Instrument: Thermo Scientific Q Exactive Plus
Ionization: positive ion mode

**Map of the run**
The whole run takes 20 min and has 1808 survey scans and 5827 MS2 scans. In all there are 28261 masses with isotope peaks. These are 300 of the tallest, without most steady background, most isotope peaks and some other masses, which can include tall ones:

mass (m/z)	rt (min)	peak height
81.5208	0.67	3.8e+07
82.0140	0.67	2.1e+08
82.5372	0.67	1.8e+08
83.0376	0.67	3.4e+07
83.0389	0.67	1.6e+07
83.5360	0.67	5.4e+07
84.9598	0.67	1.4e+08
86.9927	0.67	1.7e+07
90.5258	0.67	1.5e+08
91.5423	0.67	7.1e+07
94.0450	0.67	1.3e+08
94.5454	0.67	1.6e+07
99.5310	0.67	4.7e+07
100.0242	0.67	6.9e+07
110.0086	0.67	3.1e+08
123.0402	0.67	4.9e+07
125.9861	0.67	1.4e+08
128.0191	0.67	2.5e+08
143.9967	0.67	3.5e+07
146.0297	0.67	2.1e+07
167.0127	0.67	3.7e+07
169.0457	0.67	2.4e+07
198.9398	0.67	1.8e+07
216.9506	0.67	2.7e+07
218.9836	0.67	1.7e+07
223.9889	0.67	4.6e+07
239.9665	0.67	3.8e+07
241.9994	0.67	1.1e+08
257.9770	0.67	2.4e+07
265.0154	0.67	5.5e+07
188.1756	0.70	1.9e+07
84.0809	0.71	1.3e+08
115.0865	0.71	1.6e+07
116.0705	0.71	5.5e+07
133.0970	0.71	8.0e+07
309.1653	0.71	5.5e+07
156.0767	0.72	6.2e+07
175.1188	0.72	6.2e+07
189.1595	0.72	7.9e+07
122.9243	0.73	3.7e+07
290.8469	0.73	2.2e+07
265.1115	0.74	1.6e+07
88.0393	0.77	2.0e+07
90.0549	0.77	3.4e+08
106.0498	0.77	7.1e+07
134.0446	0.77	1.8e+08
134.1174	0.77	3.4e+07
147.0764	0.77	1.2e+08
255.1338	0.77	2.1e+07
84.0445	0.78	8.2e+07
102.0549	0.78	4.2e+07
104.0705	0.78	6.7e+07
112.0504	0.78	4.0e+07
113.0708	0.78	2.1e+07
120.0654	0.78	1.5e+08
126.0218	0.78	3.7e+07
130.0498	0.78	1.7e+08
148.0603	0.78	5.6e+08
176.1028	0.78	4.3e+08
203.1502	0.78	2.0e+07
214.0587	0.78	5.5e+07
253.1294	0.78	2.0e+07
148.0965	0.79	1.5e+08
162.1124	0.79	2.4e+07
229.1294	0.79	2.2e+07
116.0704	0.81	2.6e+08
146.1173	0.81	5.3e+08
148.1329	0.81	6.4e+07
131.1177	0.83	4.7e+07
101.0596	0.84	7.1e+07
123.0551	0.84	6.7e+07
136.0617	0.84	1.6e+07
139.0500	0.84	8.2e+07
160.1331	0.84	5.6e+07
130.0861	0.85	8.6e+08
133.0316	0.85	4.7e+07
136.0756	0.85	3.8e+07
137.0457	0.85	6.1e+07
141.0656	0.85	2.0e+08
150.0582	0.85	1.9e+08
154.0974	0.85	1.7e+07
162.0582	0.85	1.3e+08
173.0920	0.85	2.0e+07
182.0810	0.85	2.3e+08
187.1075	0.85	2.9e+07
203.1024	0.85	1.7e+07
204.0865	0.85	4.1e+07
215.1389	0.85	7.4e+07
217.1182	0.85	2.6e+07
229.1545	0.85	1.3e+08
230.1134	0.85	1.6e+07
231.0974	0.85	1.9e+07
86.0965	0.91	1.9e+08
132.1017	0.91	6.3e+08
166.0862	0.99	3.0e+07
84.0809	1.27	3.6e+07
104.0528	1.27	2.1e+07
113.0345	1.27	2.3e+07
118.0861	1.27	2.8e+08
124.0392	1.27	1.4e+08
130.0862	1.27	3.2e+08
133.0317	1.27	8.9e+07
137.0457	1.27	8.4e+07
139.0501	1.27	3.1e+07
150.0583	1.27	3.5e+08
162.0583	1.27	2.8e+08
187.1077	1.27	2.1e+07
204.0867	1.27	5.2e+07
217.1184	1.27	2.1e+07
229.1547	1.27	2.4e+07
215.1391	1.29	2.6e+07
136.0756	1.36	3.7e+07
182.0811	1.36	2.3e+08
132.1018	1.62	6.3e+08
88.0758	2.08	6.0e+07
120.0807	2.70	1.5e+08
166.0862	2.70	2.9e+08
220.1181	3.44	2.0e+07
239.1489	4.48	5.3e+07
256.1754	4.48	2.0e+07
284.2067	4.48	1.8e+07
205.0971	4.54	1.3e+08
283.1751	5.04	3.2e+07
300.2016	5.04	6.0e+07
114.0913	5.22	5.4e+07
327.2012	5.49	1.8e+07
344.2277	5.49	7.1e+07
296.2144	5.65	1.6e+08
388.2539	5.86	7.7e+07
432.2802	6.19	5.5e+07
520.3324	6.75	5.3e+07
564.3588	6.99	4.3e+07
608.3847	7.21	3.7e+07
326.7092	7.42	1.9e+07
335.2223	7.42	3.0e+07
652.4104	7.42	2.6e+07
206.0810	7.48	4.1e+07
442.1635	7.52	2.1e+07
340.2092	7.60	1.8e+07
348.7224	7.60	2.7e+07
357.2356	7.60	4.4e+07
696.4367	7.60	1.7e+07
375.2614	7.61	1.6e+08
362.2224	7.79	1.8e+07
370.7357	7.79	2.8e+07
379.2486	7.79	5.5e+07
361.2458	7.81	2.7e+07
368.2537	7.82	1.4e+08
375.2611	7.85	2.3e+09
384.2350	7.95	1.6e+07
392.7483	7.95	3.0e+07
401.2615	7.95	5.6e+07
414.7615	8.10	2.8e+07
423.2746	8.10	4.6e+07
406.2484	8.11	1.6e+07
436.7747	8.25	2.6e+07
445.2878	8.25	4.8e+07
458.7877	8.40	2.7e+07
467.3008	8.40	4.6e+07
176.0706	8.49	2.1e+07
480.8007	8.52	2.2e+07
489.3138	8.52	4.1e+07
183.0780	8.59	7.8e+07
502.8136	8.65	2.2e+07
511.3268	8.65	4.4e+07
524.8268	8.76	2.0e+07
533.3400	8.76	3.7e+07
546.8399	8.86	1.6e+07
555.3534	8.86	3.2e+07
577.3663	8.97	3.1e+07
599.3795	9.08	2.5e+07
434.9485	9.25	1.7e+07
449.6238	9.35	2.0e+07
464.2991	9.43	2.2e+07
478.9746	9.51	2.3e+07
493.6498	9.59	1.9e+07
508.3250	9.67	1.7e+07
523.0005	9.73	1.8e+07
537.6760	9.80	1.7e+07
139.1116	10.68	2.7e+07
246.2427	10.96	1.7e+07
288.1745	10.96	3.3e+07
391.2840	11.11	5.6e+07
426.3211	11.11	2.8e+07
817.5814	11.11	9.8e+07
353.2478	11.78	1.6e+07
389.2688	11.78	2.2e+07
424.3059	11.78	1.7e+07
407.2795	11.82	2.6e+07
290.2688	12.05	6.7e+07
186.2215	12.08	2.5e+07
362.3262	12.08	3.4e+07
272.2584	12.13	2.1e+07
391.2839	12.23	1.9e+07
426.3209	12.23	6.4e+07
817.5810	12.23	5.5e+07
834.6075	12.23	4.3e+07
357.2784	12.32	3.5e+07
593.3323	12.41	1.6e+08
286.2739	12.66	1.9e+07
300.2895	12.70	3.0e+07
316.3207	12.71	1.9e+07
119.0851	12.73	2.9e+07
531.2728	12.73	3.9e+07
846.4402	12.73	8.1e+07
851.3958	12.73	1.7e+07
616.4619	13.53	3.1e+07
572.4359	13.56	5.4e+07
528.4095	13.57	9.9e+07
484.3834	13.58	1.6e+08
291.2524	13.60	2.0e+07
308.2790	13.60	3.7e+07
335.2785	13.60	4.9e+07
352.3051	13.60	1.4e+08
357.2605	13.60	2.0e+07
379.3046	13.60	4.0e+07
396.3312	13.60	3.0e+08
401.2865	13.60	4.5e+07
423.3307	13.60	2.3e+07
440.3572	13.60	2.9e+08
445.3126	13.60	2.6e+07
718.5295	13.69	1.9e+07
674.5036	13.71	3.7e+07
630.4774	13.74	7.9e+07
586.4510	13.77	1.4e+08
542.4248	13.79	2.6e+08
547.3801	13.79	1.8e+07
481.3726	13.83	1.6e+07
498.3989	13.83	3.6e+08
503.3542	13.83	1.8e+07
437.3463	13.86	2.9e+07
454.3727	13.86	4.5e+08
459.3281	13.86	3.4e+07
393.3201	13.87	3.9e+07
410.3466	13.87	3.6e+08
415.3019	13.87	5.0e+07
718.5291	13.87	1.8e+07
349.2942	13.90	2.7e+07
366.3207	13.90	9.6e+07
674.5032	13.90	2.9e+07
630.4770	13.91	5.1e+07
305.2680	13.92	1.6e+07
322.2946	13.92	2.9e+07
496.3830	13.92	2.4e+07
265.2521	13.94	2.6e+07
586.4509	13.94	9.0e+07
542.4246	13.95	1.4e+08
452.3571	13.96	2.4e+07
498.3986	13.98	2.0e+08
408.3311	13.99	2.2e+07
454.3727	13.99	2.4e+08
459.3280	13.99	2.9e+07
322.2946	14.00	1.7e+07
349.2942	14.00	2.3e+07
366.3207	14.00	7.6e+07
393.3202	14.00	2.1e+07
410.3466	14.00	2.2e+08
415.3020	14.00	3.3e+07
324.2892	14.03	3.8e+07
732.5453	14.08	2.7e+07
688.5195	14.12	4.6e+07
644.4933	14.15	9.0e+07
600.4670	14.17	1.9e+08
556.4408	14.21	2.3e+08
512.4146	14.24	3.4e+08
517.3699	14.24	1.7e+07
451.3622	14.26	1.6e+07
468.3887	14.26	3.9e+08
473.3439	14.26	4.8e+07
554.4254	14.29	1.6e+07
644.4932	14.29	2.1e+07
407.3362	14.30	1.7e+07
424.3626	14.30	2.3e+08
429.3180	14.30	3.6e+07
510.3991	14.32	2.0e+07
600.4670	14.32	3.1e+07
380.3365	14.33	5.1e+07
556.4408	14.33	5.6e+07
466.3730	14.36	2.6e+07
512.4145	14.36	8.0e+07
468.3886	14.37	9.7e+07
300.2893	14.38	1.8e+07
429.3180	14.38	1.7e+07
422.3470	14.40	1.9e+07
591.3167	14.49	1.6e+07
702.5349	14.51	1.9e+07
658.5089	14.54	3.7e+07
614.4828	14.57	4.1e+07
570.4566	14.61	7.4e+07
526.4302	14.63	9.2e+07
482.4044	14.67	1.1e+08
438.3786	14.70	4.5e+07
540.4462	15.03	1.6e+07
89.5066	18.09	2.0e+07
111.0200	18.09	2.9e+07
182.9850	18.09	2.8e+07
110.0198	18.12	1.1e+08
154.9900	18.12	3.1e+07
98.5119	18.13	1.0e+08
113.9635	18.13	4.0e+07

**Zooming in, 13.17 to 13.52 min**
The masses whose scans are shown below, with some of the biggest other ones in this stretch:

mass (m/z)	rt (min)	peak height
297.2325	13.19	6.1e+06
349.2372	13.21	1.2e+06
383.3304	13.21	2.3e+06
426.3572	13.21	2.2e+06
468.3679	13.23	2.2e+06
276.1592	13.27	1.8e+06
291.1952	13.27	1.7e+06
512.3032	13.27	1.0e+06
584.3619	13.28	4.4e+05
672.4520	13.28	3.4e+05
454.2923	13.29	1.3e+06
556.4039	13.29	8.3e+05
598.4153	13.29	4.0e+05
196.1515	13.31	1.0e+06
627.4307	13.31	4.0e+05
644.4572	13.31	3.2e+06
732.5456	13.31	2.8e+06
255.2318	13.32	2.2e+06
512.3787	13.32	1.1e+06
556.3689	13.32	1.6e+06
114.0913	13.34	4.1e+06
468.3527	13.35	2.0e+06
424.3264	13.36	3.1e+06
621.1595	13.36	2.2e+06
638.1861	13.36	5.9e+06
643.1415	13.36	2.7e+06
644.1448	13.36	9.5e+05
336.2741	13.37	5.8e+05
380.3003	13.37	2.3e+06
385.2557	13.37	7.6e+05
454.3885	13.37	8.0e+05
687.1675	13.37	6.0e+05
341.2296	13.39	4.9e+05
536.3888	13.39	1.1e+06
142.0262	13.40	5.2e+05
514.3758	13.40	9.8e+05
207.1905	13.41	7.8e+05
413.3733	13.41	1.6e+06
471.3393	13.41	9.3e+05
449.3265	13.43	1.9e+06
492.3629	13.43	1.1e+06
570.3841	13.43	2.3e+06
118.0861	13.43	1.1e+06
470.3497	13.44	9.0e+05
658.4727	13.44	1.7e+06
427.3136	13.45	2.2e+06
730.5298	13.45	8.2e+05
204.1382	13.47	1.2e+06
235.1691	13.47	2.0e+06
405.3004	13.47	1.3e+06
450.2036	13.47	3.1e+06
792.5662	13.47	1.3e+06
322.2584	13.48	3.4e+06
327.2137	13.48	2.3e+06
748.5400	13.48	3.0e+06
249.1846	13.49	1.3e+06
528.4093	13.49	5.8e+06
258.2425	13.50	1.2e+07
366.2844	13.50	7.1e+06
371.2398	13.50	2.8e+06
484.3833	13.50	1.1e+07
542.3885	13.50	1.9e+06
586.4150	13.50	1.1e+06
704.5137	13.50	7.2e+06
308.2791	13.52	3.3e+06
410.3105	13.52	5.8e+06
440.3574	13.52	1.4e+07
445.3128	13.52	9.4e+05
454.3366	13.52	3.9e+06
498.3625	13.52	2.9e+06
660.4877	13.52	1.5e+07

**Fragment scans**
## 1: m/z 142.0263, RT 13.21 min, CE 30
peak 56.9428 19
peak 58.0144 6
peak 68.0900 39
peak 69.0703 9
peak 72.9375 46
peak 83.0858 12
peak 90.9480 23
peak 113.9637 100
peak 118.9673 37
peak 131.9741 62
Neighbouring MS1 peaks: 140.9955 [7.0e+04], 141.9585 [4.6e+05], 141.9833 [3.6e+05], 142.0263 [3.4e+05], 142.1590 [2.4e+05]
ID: Likely inorganic or metal-containing ion. Estimated probability 0.80. The spectrum may be mixed.

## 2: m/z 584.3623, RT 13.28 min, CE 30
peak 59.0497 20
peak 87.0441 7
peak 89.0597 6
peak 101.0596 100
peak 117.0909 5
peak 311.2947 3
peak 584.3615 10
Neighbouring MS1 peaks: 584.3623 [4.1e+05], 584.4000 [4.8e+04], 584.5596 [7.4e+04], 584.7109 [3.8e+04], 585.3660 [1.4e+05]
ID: Fragments with one fitting formula: 101.0596 C5H9O2+, 89.0597 C4H9O2+, 87.0441 C4H7O2+, 59.0497 C3H7O+. Tentative formulas, best first: C31H54NO7S+, score 0.48; C27H54NO12+, score 0.44. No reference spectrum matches.

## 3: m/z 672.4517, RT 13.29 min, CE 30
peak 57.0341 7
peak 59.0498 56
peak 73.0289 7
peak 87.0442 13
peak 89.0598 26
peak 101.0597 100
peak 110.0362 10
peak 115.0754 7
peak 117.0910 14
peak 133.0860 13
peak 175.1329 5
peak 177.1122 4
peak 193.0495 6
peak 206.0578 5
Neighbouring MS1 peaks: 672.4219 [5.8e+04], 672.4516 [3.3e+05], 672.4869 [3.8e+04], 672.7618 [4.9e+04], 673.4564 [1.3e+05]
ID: Ion formula probably C32H66NO13+. This spectrum alone may not be enough to confirm it. Estimated probability 0.69.
Assigned peaks:
57.0341 C3H5O+
59.0498 C3H7O+
73.0289 C3H5O2+
87.0442 C4H7O2+
89.0598 C4H9O2+
101.0597 C5H9O2+
110.0362 C6H6O2+•
115.0754 C6H11O2+
117.0910 C6H13O2+
175.1329 C9H19O3+
177.1122 C8H17O4+
193.0495 C10H9O4+

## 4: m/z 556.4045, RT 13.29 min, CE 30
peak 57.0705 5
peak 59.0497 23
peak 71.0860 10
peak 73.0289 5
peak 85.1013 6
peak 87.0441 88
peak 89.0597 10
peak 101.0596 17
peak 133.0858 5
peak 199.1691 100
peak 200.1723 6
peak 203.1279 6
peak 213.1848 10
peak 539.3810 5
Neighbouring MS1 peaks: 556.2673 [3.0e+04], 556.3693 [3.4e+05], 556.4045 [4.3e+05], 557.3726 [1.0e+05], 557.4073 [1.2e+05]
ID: Tentative formulas, best first: C27H58NO10+, score 0.76. The first would be C27H54O10 as [M+NH4]+. If C27H58NO10+: fragments: 539.3810 C27H55O10+, 213.1848 C13H25O2+, 203.1279 C10H19O4+, 199.1691 C12H23O2+, 101.0596 C5H9O2+, 89.0597 C4H9O2+, 87.0441 C4H7O2+, 85.1013 C6H13+, 73.0289 C3H5O2+, 71.0860 C5H11+, 59.0497 C3H7O+, 57.0705 C4H9+. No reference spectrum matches.

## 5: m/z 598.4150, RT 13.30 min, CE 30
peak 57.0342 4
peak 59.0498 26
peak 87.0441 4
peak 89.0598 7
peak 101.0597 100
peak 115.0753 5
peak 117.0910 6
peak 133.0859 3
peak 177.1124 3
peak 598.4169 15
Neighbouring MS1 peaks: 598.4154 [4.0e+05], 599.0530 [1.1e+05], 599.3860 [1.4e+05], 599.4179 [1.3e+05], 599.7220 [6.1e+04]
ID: Fragments with one fitting formula: 117.0910 C6H13O2+, 115.0753 C6H11O2+, 101.0597 C5H9O2+, 89.0598 C4H9O2+, 59.0498 C3H7O+. Tentative formulas, best first: C29H60NO11+, score 0.49. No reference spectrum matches.

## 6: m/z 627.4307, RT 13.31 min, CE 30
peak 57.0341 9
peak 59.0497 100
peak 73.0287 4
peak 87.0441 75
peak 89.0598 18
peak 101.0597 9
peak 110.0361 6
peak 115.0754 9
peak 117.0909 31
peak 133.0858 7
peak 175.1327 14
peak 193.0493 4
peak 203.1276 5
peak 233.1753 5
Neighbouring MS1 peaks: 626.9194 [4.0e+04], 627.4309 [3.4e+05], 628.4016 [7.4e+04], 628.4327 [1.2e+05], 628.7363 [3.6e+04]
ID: Ion formula probably C31H63O12+. Another ion of the same compound would help confirm this. Estimated probability 0.65.
Assigned peaks:
57.0341 C3H5O+
59.0497 C3H7O+
87.0441 C4H7O2+
89.0598 C4H9O2+
101.0597 C5H9O2+
115.0754 C6H11O2+
117.0909 C6H13O2+
175.1327 C9H19O3+
193.0493 C10H9O4+
203.1276 C10H19O4+
233.1753 C12H25O4+

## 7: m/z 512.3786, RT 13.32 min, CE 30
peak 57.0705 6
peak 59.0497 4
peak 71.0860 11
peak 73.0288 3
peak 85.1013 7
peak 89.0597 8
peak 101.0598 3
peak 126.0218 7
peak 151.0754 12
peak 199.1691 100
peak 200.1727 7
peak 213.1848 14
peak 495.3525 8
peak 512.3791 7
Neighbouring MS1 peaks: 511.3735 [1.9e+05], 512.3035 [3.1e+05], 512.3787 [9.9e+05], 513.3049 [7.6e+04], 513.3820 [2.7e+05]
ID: C25H54NO9+; most likely C25H50O9 as [M+NH4]+. No structure assigned. Estimated probability 0.79.
Assigned peaks:
57.0705 C4H9+
59.0497 C3H7O+
71.0860 C5H11+
85.1013 C6H13+
89.0597 C4H9O2+
151.0754 C9H11O2+
199.1691 C12H23O2+
213.1848 C13H25O2+
495.3525 C25H51O9+ (NH3 lost)
512.3791 C25H54NO9+ (precursor)
Chance of each structure for C25H50O9 [M+NH4]+:
CCCCCCCCCC(=O)OCCOCCOCCOCCOCCOCCOCCOC: 10%
CCCCCCC(CC)C(=O)OCCOCCOCCOCCOCCOCCOCCOC (in silico): 4%
something else: 86%

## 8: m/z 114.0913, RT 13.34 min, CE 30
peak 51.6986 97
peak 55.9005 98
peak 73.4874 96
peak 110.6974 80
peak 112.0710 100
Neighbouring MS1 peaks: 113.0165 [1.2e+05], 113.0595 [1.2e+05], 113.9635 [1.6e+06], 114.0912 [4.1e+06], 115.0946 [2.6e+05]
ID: Ion formula probably C6H12NO+. This scan alone may not settle the call. Much of the strong signal is not assigned to this ion.

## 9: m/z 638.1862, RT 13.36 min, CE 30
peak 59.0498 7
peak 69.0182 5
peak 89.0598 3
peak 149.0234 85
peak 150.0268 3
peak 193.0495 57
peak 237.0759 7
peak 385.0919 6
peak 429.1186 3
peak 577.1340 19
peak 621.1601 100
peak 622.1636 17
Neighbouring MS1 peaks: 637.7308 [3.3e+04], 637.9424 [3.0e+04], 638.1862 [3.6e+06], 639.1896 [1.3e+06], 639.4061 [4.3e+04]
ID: C32H32NO13+; most likely C32H28O13 as [M+NH4]+. No structure assigned. Estimated probability 0.75.
Assigned peaks:
59.0498 C3H7O+
149.0234 C8H5O3+
193.0495 C10H9O4+
237.0759 C12H13O5+
385.0919 C20H17O8+
577.1340 C30H25O12+ (C2H7NO lost)
621.1601 C32H29O13+ (NH3 lost)
Chance of each structure for C32H28O13 [M+NH4]+:
O=C1OCCOCCOC(=O)c2ccc(cc2)C(=O)OCCOC(=O)c2ccc(cc2)C(=O)OCCOC(=O)c2ccc1cc2: 49%
something else: 51%

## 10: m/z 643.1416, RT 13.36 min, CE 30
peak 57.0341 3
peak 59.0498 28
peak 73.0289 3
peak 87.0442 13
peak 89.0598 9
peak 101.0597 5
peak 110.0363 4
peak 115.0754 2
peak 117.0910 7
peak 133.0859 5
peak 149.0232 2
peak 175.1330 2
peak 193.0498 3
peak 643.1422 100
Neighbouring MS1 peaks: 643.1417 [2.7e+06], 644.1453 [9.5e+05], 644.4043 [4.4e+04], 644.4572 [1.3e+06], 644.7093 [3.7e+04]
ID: Elutes with scan 9, and the two masses fit one molecule, C32H28O13, as [M+NH4]+ there and [M+Na]+ here. The ion is then C32H28NaO13+.
Assigned peaks:
57.0341 C3H5O+
59.0498 C3H7O+
73.0289 C3H5O2+
87.0442 C4H7O2+
89.0598 C4H9O2+
101.0597 C5H9O2+
110.0363 C6H6O2+•
115.0754 C6H11O2+
117.0910 C6H13O2+
149.0232 C8H5O3+
193.0498 C10H9O4+
643.1422 C32H28NaO13+ (precursor)

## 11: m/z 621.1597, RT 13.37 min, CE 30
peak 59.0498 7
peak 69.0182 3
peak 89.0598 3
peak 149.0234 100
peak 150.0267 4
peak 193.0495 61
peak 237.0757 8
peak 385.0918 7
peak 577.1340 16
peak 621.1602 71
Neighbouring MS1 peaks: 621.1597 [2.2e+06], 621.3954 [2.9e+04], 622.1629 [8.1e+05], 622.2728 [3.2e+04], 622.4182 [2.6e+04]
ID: Elutes with scan 9, and the two masses fit one molecule, C32H28O13, as [M+NH4]+ there and [M+H]+ here. [M+H]+ of C32H28O13; best candidate, uncertain: O=C1OCCOCCOC(=O)c2ccc(cc2)C(=O)OCCOC(=O)c2ccc(cc2)C(=O)OCCOC(=O)c2ccc1cc2. Estimated probability 0.55.
Assigned peaks:
59.0498 C3H7O+
149.0234 C8H5O3+
193.0495 C10H9O4+
237.0757 C12H13O5+
385.0918 C20H17O8+
577.1340 C30H25O12+ (C2H4O lost)
621.1602 C32H29O13+ (precursor)
Chance of each structure for C32H28O13 [M+H]+:
O=C1OCCOCCOC(=O)c2ccc(cc2)C(=O)OCCOC(=O)c2ccc(cc2)C(=O)OCCOC(=O)c2ccc1cc2: 55%
something else: 45%

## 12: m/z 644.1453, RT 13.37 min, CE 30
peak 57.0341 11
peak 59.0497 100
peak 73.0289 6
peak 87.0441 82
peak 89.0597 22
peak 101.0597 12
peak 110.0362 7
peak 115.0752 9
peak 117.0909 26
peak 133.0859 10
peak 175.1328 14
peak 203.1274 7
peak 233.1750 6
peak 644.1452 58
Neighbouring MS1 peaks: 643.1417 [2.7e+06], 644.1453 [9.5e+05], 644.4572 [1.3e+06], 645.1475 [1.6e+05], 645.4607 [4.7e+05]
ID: Fragments with one fitting formula: 117.0909 C6H13O2+, 115.0752 C6H11O2+, 101.0597 C5H9O2+, 89.0597 C4H9O2+, 87.0441 C4H7O2+, 73.0289 C3H5O2+, 59.0497 C3H7O+, 57.0341 C3H5O+. Possible markers: 89.0597 (polyethylene glycol unit). Formula: undetermined. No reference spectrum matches. The spectrum may be mixed.

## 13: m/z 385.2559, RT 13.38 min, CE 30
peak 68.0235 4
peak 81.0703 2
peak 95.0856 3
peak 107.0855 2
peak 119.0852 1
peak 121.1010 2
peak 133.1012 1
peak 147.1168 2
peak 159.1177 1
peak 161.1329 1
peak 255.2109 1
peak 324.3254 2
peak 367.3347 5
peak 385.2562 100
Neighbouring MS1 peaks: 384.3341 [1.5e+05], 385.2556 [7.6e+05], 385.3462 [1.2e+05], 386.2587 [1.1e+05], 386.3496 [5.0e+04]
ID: Fragments with one fitting formula: 161.1329 C12H17+, 147.1168 C11H15+, 121.1010 C9H13+, 119.0852 C9H11+, 107.0855 C8H11+, 95.0856 C7H11+, 81.0703 C6H9+. Formula: undetermined. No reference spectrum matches.

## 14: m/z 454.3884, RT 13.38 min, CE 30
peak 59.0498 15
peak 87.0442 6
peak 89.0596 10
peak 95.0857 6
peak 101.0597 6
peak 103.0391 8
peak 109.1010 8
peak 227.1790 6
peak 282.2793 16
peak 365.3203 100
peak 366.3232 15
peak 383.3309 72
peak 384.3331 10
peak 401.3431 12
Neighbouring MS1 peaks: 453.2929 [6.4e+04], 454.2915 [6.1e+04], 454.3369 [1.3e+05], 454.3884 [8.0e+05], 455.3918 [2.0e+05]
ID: C27H52NO4+; most likely C27H48O4 as [M+NH4]+. No structure assigned. Estimated probability 0.95. Class: Steroids and steroid derivatives.
Assigned peaks:
59.0498 C3H7O+
87.0442 C4H7O2+
95.0857 C7H11+
101.0597 C5H9O2+
103.0391 C4H7O3+
109.1010 C8H13+
227.1790 C17H23+
282.2793 C18H36NO+ (C9H16O3 lost)
365.3203 C27H41+
383.3309 C27H43O+
Chance of each structure for C27H48O4 [M+NH4]+:
Cholestane-3,7,12,25-tetrol, CC(CCCC(C)(C)O)C1CCC2C3C(O)CC4CC(O)CCC4(C)C3CC(O)C12C: 11%
5beta-cholestane-3alpha,7alpha,12alpha,26-tetrol, CC(CO)CCCC(C)C1CCC2C3C(O)CC4CC(O)CCC4(C)C3CC(O)C12C: 8%
5beta-cholestane-3alpha,7alpha,12alpha,24-tetrol, CC(C)C(O)CCC(C)C1CCC2C3C(O)CC4CC(O)CCC4(C)C3CC(O)C12C: 5%
5beta-Cholestane-3alpha,7alpha,12alpha,23-tetrol, CC(C)CC(O)CC(C)C1CCC2C3C(O)CC4CC(O)CCC4(C)C3CC(O)C12C: 3%
something else: 73%

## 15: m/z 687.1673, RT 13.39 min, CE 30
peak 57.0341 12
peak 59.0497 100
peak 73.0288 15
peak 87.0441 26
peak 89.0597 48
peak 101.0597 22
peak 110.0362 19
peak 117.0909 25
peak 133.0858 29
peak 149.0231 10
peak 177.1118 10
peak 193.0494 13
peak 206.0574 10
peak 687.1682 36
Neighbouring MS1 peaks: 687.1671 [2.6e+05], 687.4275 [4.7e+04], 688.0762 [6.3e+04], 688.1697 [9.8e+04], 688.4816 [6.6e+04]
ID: Fragments with one fitting formula: 117.0909 C6H13O2+, 101.0597 C5H9O2+, 89.0597 C4H9O2+, 87.0441 C4H7O2+, 73.0288 C3H5O2+, 59.0497 C3H7O+, 57.0341 C3H5O+. Possible markers: 89.0597 (polyethylene glycol unit). Formula: undetermined. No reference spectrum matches.

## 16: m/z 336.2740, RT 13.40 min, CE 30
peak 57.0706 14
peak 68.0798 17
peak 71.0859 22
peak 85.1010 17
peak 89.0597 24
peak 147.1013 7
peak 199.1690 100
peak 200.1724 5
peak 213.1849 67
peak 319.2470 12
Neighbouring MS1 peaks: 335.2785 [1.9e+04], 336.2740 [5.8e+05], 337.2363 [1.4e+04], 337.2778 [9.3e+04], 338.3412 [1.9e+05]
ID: C17H38NO5+; most likely C17H34O5 as [M+NH4]+. No structure assigned. Much of the strong signal is not assigned to this ion.

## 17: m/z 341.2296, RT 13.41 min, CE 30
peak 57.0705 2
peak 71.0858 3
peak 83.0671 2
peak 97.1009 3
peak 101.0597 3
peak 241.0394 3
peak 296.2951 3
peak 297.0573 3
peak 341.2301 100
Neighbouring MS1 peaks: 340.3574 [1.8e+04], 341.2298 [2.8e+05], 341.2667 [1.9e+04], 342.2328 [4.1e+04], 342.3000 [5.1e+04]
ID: Appears at about the same time as scan 16, and the two masses fit one molecule, C17H34O5, as [M+NH4]+ there and [M+Na]+ here. The ion is then C17H34NaO5+.

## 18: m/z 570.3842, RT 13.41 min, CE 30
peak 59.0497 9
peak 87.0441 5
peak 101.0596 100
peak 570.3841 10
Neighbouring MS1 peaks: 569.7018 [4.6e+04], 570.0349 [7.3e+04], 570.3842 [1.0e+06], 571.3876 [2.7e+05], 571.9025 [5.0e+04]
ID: Ion formula probably C27H56NO11+. Estimated probability 0.50.
Assigned peaks:
59.0497 C3H7O+
87.0441 C4H7O2+
101.0596 C5H9O2+
570.3841 C27H56NO11+ (precursor)

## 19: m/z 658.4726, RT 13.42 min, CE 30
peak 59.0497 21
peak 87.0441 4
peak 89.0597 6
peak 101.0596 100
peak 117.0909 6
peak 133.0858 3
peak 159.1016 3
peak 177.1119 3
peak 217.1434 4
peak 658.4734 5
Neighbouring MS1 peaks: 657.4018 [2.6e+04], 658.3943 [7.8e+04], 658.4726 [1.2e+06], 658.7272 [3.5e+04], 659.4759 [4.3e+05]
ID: C32H68NO12+; most likely C32H64O12 as [M+NH4]+. No structure assigned. Estimated probability 0.74.
Assigned peaks:
59.0497 C3H7O+
89.0597 C4H9O2+
101.0596 C5H9O2+
117.0909 C6H13O2+
658.4734 C32H68NO12+ (precursor)
Chance of each structure for C32H64O12 [M+NH4]+:
CC(=O)OC(C)COC(C)COC(C)COC(C)COC(C)COC(C)COC(C)COC(C)COC(C)COC(C)CO (in silico): 6%
CC(=O)OCC(C)OCC(C)OCC(C)OCC(C)OCC(C)OCC(C)OCC(C)OCC(C)OCC(C)OCC(C)O (in silico): 4%
CCC(=O)OCCOCC(C)OCC(C)OCC(C)OCC(C)OCC(C)OCC(C)OCC(C)OCC(C)OCC(C)O (in silico): 3%
something else: 87%

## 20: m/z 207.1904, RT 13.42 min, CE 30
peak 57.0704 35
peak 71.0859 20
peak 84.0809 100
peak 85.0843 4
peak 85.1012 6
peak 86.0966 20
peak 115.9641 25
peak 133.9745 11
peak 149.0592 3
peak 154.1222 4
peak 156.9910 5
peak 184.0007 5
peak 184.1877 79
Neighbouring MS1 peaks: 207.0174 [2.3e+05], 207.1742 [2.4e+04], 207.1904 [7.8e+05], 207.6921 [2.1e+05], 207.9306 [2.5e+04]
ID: Formula: undetermined. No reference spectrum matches.

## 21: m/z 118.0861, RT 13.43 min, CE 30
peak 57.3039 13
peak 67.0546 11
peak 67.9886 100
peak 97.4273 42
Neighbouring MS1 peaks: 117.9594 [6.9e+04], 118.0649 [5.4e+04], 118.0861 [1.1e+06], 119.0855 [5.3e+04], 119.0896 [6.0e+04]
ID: Ion formula probably C5H12NO2+. This scan alone may not settle the call. Much of the strong signal is not assigned to this ion.

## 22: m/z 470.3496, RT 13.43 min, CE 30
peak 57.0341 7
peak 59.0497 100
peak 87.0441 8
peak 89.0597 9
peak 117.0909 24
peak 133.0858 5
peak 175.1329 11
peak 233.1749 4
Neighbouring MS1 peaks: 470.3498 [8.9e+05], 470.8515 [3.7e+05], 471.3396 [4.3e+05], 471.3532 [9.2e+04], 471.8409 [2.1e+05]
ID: C23H50NO8+; most likely C23H46O8 as [M+NH4]+. No structure assigned. What was isolated is the M+2 isotope of that ion. Estimated probability 0.77.

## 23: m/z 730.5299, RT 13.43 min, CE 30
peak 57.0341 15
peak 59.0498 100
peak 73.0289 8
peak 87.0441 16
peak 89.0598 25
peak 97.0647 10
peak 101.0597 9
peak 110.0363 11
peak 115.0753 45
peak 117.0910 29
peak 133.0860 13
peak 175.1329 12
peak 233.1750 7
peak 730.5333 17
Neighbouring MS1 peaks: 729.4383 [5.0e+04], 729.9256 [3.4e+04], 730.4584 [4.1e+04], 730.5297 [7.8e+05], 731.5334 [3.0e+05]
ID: C36H76NO13+; most likely C36H72O13 as [M+NH4]+. No structure assigned. Estimated probability 0.78.
Assigned peaks:
57.0341 C3H5O+
59.0498 C3H7O+
73.0289 C3H5O2+
87.0441 C4H7O2+
89.0598 C4H9O2+
97.0647 C6H9O+
101.0597 C5H9O2+
110.0363 C6H6O2+•
115.0753 C6H11O2+
117.0910 C6H13O2+
175.1329 C9H19O3+
233.1750 C12H25O4+
730.5333 C36H76NO13+ (precursor)
Chance of each structure for C36H72O13 [M+NH4]+:
CC(O)COC(C)COC(C)COC(C)COC(C)COC(C)COC(C)COC(C)COC(C)COC(C)COC(C)COCC1CO1 (in silico): 11%
CC(CO)OCC(C)OCC(C)OCC(C)OCC(C)OCC(C)OCC(C)OCC(C)OCC(C)OCC(C)OCC(C)OCC1CO1 (in silico): 3%
something else: 86%

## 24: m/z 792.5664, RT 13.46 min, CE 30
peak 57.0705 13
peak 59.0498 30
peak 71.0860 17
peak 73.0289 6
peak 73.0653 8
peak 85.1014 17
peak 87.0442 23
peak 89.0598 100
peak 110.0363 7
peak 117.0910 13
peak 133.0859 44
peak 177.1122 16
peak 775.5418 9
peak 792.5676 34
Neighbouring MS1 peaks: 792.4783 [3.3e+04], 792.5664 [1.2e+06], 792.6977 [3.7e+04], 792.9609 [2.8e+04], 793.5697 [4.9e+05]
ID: Tentatively CCCCCCCCCCOCCOCCOCCOCCOCCOCCOCCOCCOCCOCCOCCOCCOCCOCCO or a related isomer (C38H78O15, [M+NH4]+). Estimated probability 0.69. Class: Organooxygen compounds.
Assigned peaks:
57.0705 C4H9+
59.0498 C3H7O+
71.0860 C5H11+
73.0289 C3H5O2+
73.0653 C4H9O+
85.1014 C6H13+
87.0442 C4H7O2+
89.0598 C4H9O2+
117.0910 C6H13O2+
177.1122 C8H17O4+
775.5418 C38H79O15+ (NH3 lost)
792.5676 C38H82NO15+ (precursor)

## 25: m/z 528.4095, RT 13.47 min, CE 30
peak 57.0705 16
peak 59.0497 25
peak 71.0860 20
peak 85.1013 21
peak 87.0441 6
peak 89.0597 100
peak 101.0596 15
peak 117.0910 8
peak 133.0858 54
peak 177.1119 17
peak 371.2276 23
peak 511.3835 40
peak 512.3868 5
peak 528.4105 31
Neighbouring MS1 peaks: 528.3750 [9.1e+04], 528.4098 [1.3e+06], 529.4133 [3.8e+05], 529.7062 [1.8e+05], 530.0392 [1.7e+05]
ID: Tentatively CCCCCCCCCCOCCOCCOCCOCCOCCOCCOCCOCCO or a related isomer (C26H54O9, [M+NH4]+). Estimated probability 0.58. Class: Organooxygen compounds.
Assigned peaks:
57.0705 C4H9+
59.0497 C3H7O+
71.0860 C5H11+
85.1013 C6H13+
87.0441 C4H7O2+
89.0597 C4H9O2+
101.0596 C5H9O2+
117.0910 C6H13O2+
177.1119 C8H17O4+
371.2276 C16H35O9+ (C10H23N lost)
511.3835 C26H55O9+ (NH3 lost)
528.4105 C26H58NO9+ (precursor)

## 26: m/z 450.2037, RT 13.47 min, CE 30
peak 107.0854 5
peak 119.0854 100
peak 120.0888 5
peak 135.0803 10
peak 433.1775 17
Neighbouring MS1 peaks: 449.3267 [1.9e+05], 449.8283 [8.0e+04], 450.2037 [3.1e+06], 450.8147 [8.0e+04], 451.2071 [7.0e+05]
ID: Mass differences fit NH3 to 433.1775. Fragments with one fitting formula: 135.0803 C9H11O+, 119.0854 C9H11+, 107.0854 C8H11+. Tentative formulas, best first: C25H28N3O5+, score 0.14; C20H33N3NaO5S+, score 0.11; C28H29NNaO3+, score 0.09. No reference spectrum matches.

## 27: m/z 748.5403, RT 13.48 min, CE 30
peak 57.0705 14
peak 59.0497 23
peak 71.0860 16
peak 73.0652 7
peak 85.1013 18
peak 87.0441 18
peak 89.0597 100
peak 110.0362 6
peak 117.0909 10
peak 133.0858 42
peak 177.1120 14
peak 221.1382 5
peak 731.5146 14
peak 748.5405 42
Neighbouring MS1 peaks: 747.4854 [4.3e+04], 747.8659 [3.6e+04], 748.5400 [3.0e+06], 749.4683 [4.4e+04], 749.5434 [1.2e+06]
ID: Tentatively CCCCCCCCCCOCCOCCOCCOCCOCCOCCOCCOCCOCCOCCOCCOCCOCCO or a related isomer (C36H74O14, [M+NH4]+). Estimated probability 0.63.
Assigned peaks:
57.0705 C4H9+
59.0497 C3H7O+
71.0860 C5H11+
73.0652 C4H9O+
85.1013 C6H13+
87.0441 C4H7O2+
89.0597 C4H9O2+
117.0909 C6H13O2+
177.1120 C8H17O4+
221.1382 C10H21O5+
731.5146 C36H75O14+ (NH3 lost)
748.5405 C36H78NO14+ (precursor)

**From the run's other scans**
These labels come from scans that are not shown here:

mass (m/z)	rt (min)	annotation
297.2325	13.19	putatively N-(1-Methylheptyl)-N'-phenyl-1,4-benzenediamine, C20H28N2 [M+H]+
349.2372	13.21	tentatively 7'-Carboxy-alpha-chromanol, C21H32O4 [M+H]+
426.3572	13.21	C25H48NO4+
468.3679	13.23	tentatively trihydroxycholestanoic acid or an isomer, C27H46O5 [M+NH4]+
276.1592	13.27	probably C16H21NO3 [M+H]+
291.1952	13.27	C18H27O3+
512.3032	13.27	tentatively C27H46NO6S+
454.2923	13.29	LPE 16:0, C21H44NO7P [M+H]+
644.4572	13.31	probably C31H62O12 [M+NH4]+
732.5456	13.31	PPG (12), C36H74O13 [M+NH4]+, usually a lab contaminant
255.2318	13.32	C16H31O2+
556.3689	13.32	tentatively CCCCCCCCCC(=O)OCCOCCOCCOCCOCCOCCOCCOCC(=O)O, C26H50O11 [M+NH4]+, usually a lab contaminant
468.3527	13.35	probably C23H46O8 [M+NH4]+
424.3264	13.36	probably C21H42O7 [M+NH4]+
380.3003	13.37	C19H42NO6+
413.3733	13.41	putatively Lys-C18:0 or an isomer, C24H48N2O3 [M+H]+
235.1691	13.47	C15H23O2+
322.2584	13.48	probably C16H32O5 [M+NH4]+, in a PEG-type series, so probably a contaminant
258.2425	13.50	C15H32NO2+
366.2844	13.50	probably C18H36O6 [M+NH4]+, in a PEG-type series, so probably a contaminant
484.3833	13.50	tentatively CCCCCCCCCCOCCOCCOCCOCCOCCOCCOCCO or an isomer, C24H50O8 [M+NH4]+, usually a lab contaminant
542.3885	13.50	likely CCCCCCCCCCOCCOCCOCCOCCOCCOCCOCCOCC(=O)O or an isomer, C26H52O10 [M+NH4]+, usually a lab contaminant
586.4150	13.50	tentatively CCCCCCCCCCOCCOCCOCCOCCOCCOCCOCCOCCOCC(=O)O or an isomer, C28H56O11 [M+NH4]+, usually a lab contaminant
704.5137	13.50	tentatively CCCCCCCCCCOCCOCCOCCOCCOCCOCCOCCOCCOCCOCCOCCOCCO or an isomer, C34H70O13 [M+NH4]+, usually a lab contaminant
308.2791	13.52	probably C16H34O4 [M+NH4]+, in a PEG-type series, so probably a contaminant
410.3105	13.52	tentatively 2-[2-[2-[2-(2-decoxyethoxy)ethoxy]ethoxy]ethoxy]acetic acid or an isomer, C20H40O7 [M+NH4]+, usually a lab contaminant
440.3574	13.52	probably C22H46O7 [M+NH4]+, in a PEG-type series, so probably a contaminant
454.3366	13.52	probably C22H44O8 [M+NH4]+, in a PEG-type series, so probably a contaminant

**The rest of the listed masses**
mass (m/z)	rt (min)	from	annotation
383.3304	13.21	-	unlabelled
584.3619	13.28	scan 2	unlabelled
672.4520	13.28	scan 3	tentatively C32H66NO13+
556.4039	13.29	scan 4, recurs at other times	unlabelled (perhaps background, or a peak's tail)
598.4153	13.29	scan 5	unlabelled
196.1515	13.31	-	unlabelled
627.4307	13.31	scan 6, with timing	probably [M+H]+ of the molecule that gives 644.4572 (C31H62O12)
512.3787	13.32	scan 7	probably C25H50O9 [M+NH4]+
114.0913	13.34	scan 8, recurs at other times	tentatively C6H12NO+ (the spectrum may be mixed) (perhaps background, or a peak's tail)
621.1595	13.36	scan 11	tentatively O=C1OCCOCCOC(=O)c2ccc(cc2)C(=O)OCCOC(=O)c2ccc(cc2)C(=O)OCCOC(=O)c2ccc1cc2, C32H28O13 [M+H]+, usually a lab contaminant
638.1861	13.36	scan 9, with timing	probably [M+NH4]+ of the molecule that gives 621.1595 (C32H28O13), usually a lab contaminant
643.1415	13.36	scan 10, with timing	probably [M+Na]+ of the molecule that gives 621.1595 (C32H28O13), usually a lab contaminant
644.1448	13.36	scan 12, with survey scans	probably an isotope peak of 643.1415
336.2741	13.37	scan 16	probably C17H34O5 [M+NH4]+ (the spectrum may be mixed)
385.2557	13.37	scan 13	unlabelled
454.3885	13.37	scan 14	probably C27H48O4 [M+NH4]+
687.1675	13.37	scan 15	unlabelled
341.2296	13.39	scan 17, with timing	probably [M+Na]+ of the molecule that gives 336.2741 (C17H34O5)
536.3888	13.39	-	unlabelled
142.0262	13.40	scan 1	probably an inorganic or metal-containing ion
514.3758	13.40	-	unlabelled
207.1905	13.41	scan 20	unlabelled
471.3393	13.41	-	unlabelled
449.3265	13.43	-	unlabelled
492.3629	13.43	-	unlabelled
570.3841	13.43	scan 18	tentatively C27H56NO11+
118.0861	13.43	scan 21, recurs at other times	tentatively C5H12NO2+ (the spectrum may be mixed) (perhaps background, or a peak's tail)
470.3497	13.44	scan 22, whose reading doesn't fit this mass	unlabelled
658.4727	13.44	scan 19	probably C32H64O12 [M+NH4]+
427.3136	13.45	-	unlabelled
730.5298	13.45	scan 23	probably C36H72O13 [M+NH4]+
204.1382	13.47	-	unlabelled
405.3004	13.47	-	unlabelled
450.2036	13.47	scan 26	unlabelled
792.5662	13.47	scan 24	tentatively CCCCCCCCCCOCCOCCOCCOCCOCCOCCOCCOCCOCCOCCOCCOCCOCCOCCO or an isomer, C38H78O15 [M+NH4]+, usually a lab contaminant
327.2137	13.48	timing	probably [M+Na]+ of the molecule that gives 322.2584 (C16H32O5), in a PEG-type series, so probably a contaminant
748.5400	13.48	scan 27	tentatively CCCCCCCCCCOCCOCCOCCOCCOCCOCCOCCOCCOCCOCCOCCOCCOCCO or an isomer, C36H74O14 [M+NH4]+, usually a lab contaminant
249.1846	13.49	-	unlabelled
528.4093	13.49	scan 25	tentatively CCCCCCCCCCOCCOCCOCCOCCOCCOCCOCCOCCO or an isomer, C26H54O9 [M+NH4]+, usually a lab contaminant
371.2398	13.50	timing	probably [M+Na]+ of the molecule that gives 366.2844 (C18H36O6), in a PEG-type series, so probably a contaminant
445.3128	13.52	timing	probably [M+Na]+ of the molecule that gives 440.3574 (C22H46O7), in a PEG-type series, so probably a contaminant
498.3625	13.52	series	probably an ethoxylated polymer, one of a series with steps of C2H4O
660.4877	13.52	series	probably an ethoxylated polymer, one of a series with steps of C2H4O

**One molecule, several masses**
- At 13.31 min, 2 masses probably come from one molecule, C31H62O12: 644.4572 [M+NH4]+ and 627.4307 [M+H]+.
- At 13.36 min, 3 masses probably come from one molecule, tentatively O=C1OCCOCCOC(=O)c2ccc(cc2)C(=O)OCCOC(=O)c2ccc(cc2)C(=O)OCCOC(=O)c2ccc1cc2 (C32H28O13), usually a lab contaminant: 621.1595 [M+H]+, 643.1415 [M+Na]+ and 638.1861 [M+NH4]+.
- At 13.37 min, 2 masses probably come from one molecule, C17H34O5: 336.2741 [M+NH4]+ and 341.2296 [M+Na]+.
- At 13.48 min, 2 masses probably come from one molecule, C16H32O5, in a PEG-type series, so probably a contaminant: 322.2584 [M+NH4]+ and 327.2137 [M+Na]+.
- At 13.50 min, 2 masses probably come from one molecule, C18H36O6, in a PEG-type series, so probably a contaminant: 366.2844 [M+NH4]+ and 371.2398 [M+Na]+.
- At 13.52 min, 2 masses probably come from one molecule, C22H46O7, in a PEG-type series, so probably a contaminant: 440.3574 [M+NH4]+ and 445.3128 [M+Na]+.